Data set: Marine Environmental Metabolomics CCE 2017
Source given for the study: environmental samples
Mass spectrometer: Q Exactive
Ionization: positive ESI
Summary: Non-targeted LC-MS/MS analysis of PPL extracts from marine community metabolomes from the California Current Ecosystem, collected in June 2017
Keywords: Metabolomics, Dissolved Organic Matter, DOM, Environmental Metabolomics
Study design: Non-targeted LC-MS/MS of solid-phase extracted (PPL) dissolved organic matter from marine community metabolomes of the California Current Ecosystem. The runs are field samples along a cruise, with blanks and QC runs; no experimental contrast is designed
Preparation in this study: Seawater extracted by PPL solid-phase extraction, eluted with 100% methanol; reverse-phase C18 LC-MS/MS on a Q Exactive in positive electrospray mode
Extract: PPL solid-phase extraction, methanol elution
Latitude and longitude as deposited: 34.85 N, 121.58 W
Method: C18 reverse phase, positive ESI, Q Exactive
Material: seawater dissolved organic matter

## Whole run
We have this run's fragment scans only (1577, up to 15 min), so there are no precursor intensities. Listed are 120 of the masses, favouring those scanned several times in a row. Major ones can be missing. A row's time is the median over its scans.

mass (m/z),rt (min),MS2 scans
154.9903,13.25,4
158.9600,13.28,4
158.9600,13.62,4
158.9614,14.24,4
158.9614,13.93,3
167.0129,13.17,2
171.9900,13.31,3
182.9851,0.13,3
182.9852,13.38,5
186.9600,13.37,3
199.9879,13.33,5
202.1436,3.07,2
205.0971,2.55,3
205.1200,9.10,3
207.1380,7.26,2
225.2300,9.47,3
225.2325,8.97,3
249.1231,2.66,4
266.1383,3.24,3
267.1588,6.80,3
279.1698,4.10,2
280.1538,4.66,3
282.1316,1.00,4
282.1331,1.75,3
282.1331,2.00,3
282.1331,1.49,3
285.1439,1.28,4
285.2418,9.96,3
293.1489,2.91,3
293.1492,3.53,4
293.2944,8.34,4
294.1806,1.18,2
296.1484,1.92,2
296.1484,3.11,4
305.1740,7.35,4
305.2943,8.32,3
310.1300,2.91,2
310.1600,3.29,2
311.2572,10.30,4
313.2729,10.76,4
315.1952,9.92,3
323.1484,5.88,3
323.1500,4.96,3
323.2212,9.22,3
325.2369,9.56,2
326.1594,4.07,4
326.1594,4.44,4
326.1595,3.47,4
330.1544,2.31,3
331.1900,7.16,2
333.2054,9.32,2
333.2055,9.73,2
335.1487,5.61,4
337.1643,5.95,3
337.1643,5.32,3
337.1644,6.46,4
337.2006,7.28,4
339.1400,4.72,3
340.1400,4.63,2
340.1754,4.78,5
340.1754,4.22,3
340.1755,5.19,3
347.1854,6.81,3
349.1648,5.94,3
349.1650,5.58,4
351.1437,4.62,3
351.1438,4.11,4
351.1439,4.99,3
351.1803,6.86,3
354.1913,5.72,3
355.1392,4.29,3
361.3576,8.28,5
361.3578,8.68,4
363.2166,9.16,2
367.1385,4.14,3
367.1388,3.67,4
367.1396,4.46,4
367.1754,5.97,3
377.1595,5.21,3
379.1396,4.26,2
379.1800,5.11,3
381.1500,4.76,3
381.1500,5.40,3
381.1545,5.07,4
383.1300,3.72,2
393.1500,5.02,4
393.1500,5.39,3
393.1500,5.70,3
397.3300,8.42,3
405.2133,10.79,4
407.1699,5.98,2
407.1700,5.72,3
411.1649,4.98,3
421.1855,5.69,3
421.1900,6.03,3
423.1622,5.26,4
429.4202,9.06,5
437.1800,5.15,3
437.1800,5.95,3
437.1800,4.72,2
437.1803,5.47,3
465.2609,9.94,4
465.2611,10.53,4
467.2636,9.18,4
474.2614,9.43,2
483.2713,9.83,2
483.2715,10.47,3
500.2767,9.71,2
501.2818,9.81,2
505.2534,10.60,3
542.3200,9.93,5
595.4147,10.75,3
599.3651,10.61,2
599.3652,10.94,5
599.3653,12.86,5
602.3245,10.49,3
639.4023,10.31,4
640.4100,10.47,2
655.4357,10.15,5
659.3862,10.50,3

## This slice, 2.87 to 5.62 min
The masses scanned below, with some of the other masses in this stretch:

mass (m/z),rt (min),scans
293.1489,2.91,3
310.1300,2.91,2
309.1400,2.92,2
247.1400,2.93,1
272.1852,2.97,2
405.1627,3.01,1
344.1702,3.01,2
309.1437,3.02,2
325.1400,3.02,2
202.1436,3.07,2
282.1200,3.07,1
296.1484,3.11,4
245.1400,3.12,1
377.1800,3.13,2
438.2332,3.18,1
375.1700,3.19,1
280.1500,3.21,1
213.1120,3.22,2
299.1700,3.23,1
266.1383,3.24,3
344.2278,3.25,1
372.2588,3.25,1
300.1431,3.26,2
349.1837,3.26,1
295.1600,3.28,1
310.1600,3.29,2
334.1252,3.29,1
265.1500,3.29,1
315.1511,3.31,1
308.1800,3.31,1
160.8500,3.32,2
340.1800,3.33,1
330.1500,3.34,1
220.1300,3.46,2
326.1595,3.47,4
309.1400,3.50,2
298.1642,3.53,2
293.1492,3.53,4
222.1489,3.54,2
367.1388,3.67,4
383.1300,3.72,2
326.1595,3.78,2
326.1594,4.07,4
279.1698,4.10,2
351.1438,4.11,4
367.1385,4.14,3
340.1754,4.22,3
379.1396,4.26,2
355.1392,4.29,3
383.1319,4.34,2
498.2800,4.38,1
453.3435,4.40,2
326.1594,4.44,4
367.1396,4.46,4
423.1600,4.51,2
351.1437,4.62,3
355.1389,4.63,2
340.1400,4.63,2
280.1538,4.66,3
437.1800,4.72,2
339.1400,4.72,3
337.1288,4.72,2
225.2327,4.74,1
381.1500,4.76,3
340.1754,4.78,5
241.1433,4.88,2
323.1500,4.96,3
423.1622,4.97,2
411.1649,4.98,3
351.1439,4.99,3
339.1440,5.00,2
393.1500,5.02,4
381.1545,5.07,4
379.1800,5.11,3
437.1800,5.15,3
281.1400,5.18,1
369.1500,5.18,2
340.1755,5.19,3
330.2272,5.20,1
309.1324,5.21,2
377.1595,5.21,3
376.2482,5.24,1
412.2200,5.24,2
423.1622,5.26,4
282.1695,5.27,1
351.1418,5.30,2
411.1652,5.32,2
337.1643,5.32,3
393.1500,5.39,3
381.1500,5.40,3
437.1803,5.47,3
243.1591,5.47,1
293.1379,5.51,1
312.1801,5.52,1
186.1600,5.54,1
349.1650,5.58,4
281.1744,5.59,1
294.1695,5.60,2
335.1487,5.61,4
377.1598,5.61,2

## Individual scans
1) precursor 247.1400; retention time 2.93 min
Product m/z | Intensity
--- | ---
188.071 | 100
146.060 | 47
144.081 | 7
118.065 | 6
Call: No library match. No confident formula.

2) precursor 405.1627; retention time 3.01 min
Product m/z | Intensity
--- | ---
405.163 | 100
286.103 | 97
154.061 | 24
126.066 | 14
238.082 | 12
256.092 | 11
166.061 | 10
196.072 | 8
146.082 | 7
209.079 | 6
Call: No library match. Ranked ion formulas (unconfirmed): C16H21N8O5+, score 0.54. The first would be C16H20N8O5 as [M+H]+. If C16H21N8O5+: fragment formulas: 256.092 C10H14N3O5+, 238.082 C10H12N3O4+, 196.072 C8H10N3O3+, 166.061 C7H8N3O2+, 154.061 C6H8N3O2+, 146.082 C6H12NO3+, 126.066 C5H8N3O+.

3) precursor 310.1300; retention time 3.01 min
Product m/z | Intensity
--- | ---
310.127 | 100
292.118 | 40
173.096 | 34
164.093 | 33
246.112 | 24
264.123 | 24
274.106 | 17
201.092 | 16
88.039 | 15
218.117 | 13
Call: Best ion formula, uncertain: C15H20NO6+.
Peaks: m/z 88.039 C3H6NO2+ | m/z 173.096 C12H13O+ | m/z 201.092 C13H13O2+ | m/z 218.117 C13H16NO2+ loss of C2H4O4 | m/z 246.112 C14H16NO3+ loss of CH2O2 + H2O | m/z 264.123 C14H18NO4+ loss of CH2O2 | m/z 292.118 C15H18NO5+ loss of H2O | m/z 310.127 C15H20NO6+ precursor

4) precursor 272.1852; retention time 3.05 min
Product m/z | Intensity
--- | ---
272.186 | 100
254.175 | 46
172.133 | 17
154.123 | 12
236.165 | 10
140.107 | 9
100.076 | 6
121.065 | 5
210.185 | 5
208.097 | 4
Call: Composition C14H26NO4+; not identified further.
Peaks: m/z 100.076 C5H10NO+ | m/z 121.065 C8H9O+ | m/z 140.107 C8H14NO+ | m/z 154.123 C9H16NO+ | m/z 172.133 C9H18NO2+ | m/z 210.185 C13H24NO+ loss of CH2O3 | m/z 236.165 C14H22NO2+ loss of 2 H2O | m/z 254.175 C14H24NO3+ loss of H2O | m/z 272.186 C14H26NO4+ precursor

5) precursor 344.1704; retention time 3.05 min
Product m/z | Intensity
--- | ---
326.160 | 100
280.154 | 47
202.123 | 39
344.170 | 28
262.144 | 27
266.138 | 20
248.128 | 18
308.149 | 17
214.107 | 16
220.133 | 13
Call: Composition C16H26NO7+; not identified further.
Peaks: m/z 202.123 C13H16NO+ | m/z 214.107 C10H16NO4+ | m/z 220.133 C13H18NO2+ | m/z 248.128 C14H18NO3+ | m/z 262.144 C15H20NO3+ | m/z 266.138 C14H20NO4+ loss of C2H6O3 | m/z 280.154 C15H22NO4+ loss of CH2O2 + H2O | m/z 308.149 C16H22NO5+ loss of 2 H2O | m/z 326.160 C16H24NO6+ loss of H2O | m/z 344.170 C16H26NO7+ precursor

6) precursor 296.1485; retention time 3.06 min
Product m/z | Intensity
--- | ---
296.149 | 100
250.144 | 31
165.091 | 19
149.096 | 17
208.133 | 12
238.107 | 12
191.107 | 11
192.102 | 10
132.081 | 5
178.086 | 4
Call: Ion C15H22NO5+, likely [M+H]+ of C15H21NO5; structure open.
Peaks: m/z 132.081 C9H10N+ | m/z 149.096 C10H13O+ | m/z 165.091 C10H13O2+ | m/z 178.086 C10H12NO2+ | m/z 191.107 C12H15O2+ | m/z 192.102 C11H14NO2+ | m/z 208.133 C12H18NO2+ loss of C3H4O3 | m/z 238.107 C12H16NO4+ loss of C3H6O | m/z 250.144 C14H20NO3+ loss of CH2O2 | m/z 296.149 C15H22NO5+ precursor

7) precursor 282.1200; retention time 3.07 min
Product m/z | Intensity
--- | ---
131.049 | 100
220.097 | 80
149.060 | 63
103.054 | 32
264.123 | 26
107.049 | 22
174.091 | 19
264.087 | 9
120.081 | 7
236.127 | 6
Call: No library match. No confident formula. Small ions: 120.081 C8H10N+, 107.049 C7H7O+, 103.054 C8H7+.

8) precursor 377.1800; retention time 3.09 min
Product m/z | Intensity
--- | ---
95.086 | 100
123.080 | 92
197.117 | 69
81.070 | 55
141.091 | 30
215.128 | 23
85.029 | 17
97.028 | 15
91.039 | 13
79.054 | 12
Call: Best ion formula, uncertain: C17H29O9+.
Peaks: m/z 79.054 C6H7+ | m/z 81.070 C6H9+ | m/z 85.029 C4H5O2+ | m/z 91.039 C3H7O3+ | m/z 95.086 C7H11+ | m/z 97.028 C5H5O2+ | m/z 123.080 C8H11O+ | m/z 141.091 C8H13O2+ | m/z 197.117 C11H17O3+ | m/z 215.128 C11H19O4+

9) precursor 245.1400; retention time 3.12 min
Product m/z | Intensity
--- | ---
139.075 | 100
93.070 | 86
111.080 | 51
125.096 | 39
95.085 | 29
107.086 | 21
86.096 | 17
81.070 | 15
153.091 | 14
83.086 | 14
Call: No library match. No confident formula. Small ions: 153.091 C9H13O2+, 139.075 C8H11O2+, 125.096 C8H13O+, 111.080 C7H11O+, 107.086 C8H11+, 95.085 C7H11+, 93.070 C7H9+, 86.096 C5H12N+, 83.086 C6H11+, 81.070 C6H9+. Commonly read as 86.096 (leucine or isoleucine immonium), though other structures fit.

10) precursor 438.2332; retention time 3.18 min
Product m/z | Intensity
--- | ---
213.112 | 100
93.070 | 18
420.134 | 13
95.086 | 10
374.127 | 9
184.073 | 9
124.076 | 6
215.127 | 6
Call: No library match. Ranked ion formulas (unconfirmed): C19H36NO10+, score 0.61. The first would be C19H32O10 as [M+NH4]+. If C19H36NO10+: peaks explained: 215.127 C11H19O4+, 213.112 C11H17O4+, 95.086 C7H11+, 93.070 C7H9+.

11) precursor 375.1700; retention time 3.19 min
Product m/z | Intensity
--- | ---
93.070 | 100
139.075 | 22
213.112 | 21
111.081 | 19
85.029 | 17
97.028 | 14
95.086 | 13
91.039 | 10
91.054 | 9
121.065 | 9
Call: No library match. No confident formula. Small ions: 121.065 C8H9O+, 111.081 C7H11O+, 97.028 C5H5O2+, 95.086 C7H11+, 93.070 C7H9+, 91.054 C7H7+, 91.039 C3H7O3+, 85.029 C4H5O2+.

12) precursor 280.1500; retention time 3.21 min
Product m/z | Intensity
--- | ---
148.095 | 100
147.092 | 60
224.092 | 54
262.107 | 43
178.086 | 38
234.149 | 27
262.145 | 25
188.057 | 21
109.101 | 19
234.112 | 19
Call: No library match. No confident formula. Small ions: 109.101 C8H13+.

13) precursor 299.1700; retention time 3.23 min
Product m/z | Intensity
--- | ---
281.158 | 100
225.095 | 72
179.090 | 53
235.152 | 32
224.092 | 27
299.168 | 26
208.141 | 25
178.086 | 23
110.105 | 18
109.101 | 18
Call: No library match. No confident formula.

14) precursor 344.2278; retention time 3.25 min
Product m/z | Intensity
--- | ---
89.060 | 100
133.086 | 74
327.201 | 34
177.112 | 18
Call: [M+NH4]+ of C14H30O8: heptaethylene glycol, OCCOCCOCCOCCOCCOCCOCCO. Class: Organooxygen compounds.
Peaks: m/z 89.060 C4H9O2+ (piece *CCOCCO) | m/z 177.112 C8H17O4+ (piece *CCOCCOCCOCCO) | m/z 327.201 C14H31O8+ loss of NH3
Possible structures for C14H30O8 [M+NH4]+ (probability): heptaethylene glycol, OCCOCCOCCOCCOCCOCCOCCO 0.96 | something else 0.04

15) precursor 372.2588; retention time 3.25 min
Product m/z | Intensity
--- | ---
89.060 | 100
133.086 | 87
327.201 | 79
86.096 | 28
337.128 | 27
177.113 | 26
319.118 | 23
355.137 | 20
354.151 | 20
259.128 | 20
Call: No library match. No confident formula. Neutral losses: C2H7N to 327.201. Small ions: 89.060 C4H9O2+, 86.096 C5H12N+. Commonly read as 89.060 (polyethylene glycol unit), 86.096 (leucine or isoleucine immonium), though other structures fit.

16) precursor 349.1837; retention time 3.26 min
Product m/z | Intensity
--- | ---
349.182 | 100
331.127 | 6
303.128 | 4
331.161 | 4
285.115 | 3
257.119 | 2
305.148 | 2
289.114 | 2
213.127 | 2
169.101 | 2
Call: Appears at about the same time as scan 14, and together they fit one molecule, C14H30O8, as [M+NH4]+ there and [M+Na]+ here. That would make the ion C14H30NaO8+.

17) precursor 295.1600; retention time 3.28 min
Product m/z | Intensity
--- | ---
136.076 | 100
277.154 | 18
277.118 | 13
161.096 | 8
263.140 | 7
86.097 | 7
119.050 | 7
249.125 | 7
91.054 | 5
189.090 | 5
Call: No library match. No confident formula. Small ions: 136.076 C8H10NO+, 91.054 C7H7+, 86.097 C5H12N+. Commonly read as 136.076 (tyrosine immonium), though other structures fit.

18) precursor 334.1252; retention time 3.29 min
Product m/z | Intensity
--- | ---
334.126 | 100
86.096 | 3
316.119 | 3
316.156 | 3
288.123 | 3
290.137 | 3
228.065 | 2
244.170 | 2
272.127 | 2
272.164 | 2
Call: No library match. No confident formula. Neutral losses: CO2 to 290.137. Small ions: 86.096 C5H12N+. Commonly read as 86.096 (leucine or isoleucine immonium), though other structures fit.

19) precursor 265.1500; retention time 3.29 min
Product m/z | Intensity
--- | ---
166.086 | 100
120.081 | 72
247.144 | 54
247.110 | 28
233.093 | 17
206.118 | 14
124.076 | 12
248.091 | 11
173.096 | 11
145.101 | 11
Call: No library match. No confident formula. Small ions: 120.081 C8H10N+. Commonly read as 120.081 (phenylalanine immonium), though other structures fit.

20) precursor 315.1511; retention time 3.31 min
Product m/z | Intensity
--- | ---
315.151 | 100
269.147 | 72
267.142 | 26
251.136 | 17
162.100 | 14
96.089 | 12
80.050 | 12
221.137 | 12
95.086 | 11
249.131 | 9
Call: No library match. No confident formula. Neutral losses: CH2O2 to 269.147, CH2O2 + H2O to 251.136. Small ions: 95.086 C7H11+, 80.050 C5H6N+.

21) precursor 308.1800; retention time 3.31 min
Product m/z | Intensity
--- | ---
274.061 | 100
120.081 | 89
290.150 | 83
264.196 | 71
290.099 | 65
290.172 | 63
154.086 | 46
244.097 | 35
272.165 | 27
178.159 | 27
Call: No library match. No confident formula. Small ions: 120.081 C8H10N+. Commonly read as 120.081 (phenylalanine immonium), though other structures fit.

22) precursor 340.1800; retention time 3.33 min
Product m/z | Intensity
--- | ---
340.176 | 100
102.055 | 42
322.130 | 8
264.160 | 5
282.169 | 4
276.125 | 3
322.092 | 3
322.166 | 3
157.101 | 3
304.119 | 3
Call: Likely calcium adduct ion: CaC16H30NO4+.

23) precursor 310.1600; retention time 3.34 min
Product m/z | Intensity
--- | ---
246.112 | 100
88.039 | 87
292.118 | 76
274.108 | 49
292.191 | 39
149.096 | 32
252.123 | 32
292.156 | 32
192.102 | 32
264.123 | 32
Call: Likely calcium adduct ion: CaC11H30N2O3S+.

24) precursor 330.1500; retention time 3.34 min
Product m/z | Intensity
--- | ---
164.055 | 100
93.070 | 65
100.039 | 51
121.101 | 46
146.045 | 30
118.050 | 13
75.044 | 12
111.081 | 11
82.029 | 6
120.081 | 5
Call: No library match. No confident formula. Small ions: 146.045 C5H8NO4+, 120.081 C8H10N+, 118.050 C4H8NO3+, 111.081 C7H11O+, 100.039 C4H6NO2+, 93.070 C7H9+, 82.029 C4H4NO+, 75.044 C3H7O2+.

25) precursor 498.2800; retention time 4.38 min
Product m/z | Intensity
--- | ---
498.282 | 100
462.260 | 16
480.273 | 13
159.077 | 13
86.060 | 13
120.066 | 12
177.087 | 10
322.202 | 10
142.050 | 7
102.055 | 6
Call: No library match. No confident formula. Neutral losses: 2 H2O to 462.260. Small ions: 159.077 C6H11N2O3+, 142.050 C6H8NO3+, 120.066 C4H10NO3+, 102.055 C4H8NO2+, 86.060 C4H8NO+.

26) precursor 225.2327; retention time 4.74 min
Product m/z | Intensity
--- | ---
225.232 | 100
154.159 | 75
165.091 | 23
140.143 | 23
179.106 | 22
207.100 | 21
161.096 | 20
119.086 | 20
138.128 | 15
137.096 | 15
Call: Ion C14H29N2+, likely [M+H]+ of C14H28N2; structure open.
Peaks: m/z 119.086 C9H11+ | m/z 138.128 C9H16N+ loss of C5H13N | m/z 140.143 C9H18N+ loss of C5H11N | m/z 154.159 C10H20N+ loss of C4H9N | m/z 225.232 C14H29N2+ precursor

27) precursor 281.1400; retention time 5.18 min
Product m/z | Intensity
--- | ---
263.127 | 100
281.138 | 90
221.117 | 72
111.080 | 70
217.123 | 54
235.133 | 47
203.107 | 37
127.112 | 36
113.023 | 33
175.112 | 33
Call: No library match. No confident formula. Small ions: 127.112 C8H15O+, 113.023 C5H5O3+, 111.080 C7H11O+.

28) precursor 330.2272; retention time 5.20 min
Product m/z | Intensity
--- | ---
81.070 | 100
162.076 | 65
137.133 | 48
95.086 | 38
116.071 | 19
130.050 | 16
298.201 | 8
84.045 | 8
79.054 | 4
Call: Ion C17H32NO5+, likely [M+H]+ of C17H31NO5; structure open.
Peaks: m/z 79.054 C6H7+ | m/z 81.070 C6H9+ | m/z 84.045 C4H6NO+ | m/z 95.086 C7H11+ | m/z 116.071 C5H10NO2+ | m/z 130.050 C5H8NO3+ | m/z 137.133 C10H17+ | m/z 162.076 C6H12NO4+ | m/z 298.201 C16H28NO4+ loss of CH4O

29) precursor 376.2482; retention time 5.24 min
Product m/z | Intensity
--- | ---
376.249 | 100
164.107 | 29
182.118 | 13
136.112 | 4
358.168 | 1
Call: Composition C22H34NO4+; not identified further.
Peaks: m/z 136.112 C9H14N+ | m/z 164.107 C10H14NO+ | m/z 182.118 C10H16NO2+ | m/z 376.249 C22H34NO4+ precursor

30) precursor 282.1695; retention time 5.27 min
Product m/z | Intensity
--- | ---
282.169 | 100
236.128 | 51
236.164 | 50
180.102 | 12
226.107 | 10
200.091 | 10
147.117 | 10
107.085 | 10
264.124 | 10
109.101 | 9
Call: [M+H]+ of C15H23NO4, probably Dainic Acid A, CC(C)=CCC=C(C)C1CNC(C(=O)O)C1CC(=O)O. Class: Carboxylic acids and derivatives.
Peaks: m/z 107.085 C8H11+ | m/z 109.101 C8H13+ (piece *C(C)=CCC=C(C)C) | m/z 147.117 C11H15+ | m/z 180.102 C10H14NO2+ | m/z 200.091 C9H14NO4+ loss of C6H10 | m/z 226.107 C11H16NO4+ (piece *CC=C(C)C1CNC(C(=O)O)C1CC(=O)O) | m/z 236.128 C13H18NO3+ loss of C2H6O | m/z 236.164 C14H22NO2+ loss of CH2O2 | m/z 282.169 C15H24NO4+ precursor
Possible structures for C15H23NO4 [M+H]+ (probability): Dainic Acid A, CC(C)=CCC=C(C)C1CNC(C(=O)O)C1CC(=O)O 0.82 | something else 0.18

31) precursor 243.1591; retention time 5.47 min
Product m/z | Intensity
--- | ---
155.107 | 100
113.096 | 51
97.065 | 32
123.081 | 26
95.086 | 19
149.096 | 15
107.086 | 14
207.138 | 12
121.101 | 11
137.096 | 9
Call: Ion C13H23O4+, likely [M+H]+ of C13H22O4; structure open.
Peaks: m/z 95.086 C7H11+ | m/z 97.065 C6H9O+ | m/z 107.086 C8H11+ | m/z 113.096 C7H13O+ | m/z 123.081 C8H11O+ | m/z 137.096 C9H13O+ | m/z 149.096 C10H13O+ | m/z 155.107 C9H15O2+ loss of C4H8O2 | m/z 207.138 C13H19O2+ loss of 2 H2O

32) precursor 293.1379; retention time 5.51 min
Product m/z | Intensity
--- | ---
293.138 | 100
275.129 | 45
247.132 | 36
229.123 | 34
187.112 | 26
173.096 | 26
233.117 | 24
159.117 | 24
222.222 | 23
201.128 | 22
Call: Composition C16H21O5+; not identified further.
Peaks: m/z 159.117 C12H15+ | m/z 173.096 C12H13O+ | m/z 187.112 C13H15O+ | m/z 201.128 C14H17O+ loss of C2H4O4 | m/z 229.123 C15H17O2+ loss of CH2O2 + H2O | m/z 233.117 C14H17O3+ loss of C2H4O2 | m/z 247.132 C15H19O3+ loss of CH2O2 | m/z 275.129 C16H19O4+ loss of H2O | m/z 293.138 C16H21O5+ precursor

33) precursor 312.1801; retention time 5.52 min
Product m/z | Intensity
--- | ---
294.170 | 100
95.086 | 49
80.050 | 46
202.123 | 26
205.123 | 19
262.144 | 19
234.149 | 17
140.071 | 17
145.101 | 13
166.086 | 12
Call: Composition C16H26NO5+; not identified further. This ion alone may not settle the call.
Peaks: m/z 80.050 C5H6N+ | m/z 95.086 C7H11+ | m/z 140.071 C7H10NO2+ | m/z 166.086 C9H12NO2+ | m/z 202.123 C13H16NO+ | m/z 205.123 C13H17O2+ | m/z 234.149 C14H20NO2+ loss of C2H6O3 | m/z 262.144 C15H20NO3+ | m/z 294.170 C16H24NO4+ loss of H2O

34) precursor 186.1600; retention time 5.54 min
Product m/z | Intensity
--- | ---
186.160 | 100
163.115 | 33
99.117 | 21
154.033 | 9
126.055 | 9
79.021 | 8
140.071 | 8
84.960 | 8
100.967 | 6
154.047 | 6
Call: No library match. No confident formula. Small ions: 99.117 C7H15+.

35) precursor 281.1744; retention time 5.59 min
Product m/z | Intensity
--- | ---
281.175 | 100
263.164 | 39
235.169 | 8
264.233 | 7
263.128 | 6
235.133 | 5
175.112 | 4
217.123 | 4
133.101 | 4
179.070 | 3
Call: Ion C16H25O4+, likely [M+H]+ of C16H24O4; structure open.
Peaks: m/z 175.112 C12H15O+ | m/z 179.070 C10H11O3+ | m/z 217.123 C14H17O2+ | m/z 235.133 C14H19O3+ loss of C2H6O | m/z 235.169 C15H23O2+ loss of CH2O2 | m/z 263.164 C16H23O3+ loss of H2O | m/z 281.175 C16H25O4+ precursor

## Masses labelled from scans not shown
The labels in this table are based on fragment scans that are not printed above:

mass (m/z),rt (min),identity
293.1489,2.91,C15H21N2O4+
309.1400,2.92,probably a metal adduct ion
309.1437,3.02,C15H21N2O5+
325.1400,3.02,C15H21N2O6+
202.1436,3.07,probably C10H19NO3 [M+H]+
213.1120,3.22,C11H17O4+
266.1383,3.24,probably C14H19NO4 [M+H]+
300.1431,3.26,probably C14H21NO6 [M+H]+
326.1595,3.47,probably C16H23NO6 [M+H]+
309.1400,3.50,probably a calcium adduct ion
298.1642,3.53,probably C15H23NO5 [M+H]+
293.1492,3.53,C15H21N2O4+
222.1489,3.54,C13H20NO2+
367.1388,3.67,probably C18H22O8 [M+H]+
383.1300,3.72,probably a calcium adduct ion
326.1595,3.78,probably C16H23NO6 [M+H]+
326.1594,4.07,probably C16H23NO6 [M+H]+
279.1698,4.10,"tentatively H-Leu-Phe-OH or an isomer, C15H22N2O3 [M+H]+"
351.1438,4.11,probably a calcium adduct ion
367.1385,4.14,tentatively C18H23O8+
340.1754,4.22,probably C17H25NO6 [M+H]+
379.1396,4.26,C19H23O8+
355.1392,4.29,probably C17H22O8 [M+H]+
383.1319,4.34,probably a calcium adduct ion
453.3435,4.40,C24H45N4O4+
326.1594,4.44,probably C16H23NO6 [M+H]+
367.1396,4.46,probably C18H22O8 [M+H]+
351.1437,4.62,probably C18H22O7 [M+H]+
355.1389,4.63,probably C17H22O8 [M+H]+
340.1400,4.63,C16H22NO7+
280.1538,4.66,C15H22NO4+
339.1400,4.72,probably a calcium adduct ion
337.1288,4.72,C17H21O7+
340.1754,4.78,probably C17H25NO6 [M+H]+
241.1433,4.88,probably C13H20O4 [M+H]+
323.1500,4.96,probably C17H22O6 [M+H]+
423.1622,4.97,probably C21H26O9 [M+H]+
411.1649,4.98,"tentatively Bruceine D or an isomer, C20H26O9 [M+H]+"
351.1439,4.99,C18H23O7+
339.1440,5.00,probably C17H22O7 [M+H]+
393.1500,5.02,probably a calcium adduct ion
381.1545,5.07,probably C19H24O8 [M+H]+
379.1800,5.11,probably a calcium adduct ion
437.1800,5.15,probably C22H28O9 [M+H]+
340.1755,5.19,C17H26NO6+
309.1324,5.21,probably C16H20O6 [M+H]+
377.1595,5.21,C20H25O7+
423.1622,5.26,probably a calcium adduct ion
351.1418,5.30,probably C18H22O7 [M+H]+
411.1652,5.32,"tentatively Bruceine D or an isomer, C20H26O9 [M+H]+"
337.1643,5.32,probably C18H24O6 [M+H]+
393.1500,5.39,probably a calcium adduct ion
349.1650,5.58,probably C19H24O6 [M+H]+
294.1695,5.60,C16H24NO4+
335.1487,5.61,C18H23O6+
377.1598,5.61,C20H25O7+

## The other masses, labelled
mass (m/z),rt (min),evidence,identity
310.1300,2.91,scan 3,tentatively C15H20NO6+
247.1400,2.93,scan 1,not assigned
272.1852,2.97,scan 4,C14H26NO4+
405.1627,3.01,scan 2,not assigned
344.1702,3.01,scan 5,C16H26NO7+
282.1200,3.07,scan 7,not assigned
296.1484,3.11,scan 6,probably C15H21NO5 [M+H]+
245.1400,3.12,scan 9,not assigned
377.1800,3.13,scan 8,tentatively C17H29O9+
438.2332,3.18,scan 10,not assigned
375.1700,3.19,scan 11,not assigned
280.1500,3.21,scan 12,not assigned
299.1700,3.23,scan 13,not assigned
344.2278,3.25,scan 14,"heptaethylene glycol, C14H30O8 [M+NH4]+, usually a lab contaminant"
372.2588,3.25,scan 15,not assigned
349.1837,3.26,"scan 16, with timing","probably [M+Na]+ of the molecule that gives 344.2278 (heptaethylene glycol), usually a lab contaminant"
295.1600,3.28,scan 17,not assigned
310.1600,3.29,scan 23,probably a calcium adduct ion
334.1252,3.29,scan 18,not assigned
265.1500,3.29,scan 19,not assigned
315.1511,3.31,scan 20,not assigned
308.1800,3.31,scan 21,not assigned
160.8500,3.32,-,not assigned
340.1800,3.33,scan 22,probably a calcium adduct ion
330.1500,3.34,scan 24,not assigned
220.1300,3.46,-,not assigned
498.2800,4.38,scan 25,not assigned
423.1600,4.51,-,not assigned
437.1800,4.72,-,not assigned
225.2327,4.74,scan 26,probably C14H28N2 [M+H]+
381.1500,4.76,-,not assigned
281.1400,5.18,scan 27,not assigned
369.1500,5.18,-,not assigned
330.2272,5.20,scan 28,probably C17H31NO5 [M+H]+
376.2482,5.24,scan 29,C22H34NO4+
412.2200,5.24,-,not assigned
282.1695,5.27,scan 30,"likely Dainic Acid A, C15H23NO4 [M+H]+"
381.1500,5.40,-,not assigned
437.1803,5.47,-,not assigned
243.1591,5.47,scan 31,probably C13H22O4 [M+H]+
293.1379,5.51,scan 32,C16H21O5+
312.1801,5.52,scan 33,probably C16H26NO5+
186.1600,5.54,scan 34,not assigned
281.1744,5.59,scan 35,probably C16H24O4 [M+H]+

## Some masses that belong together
- At 3.25 min, 2 masses probably come from one molecule, heptaethylene glycol (C14H30O8), usually a lab contaminant: 344.2278 [M+NH4]+ and 349.1837 [M+Na]+.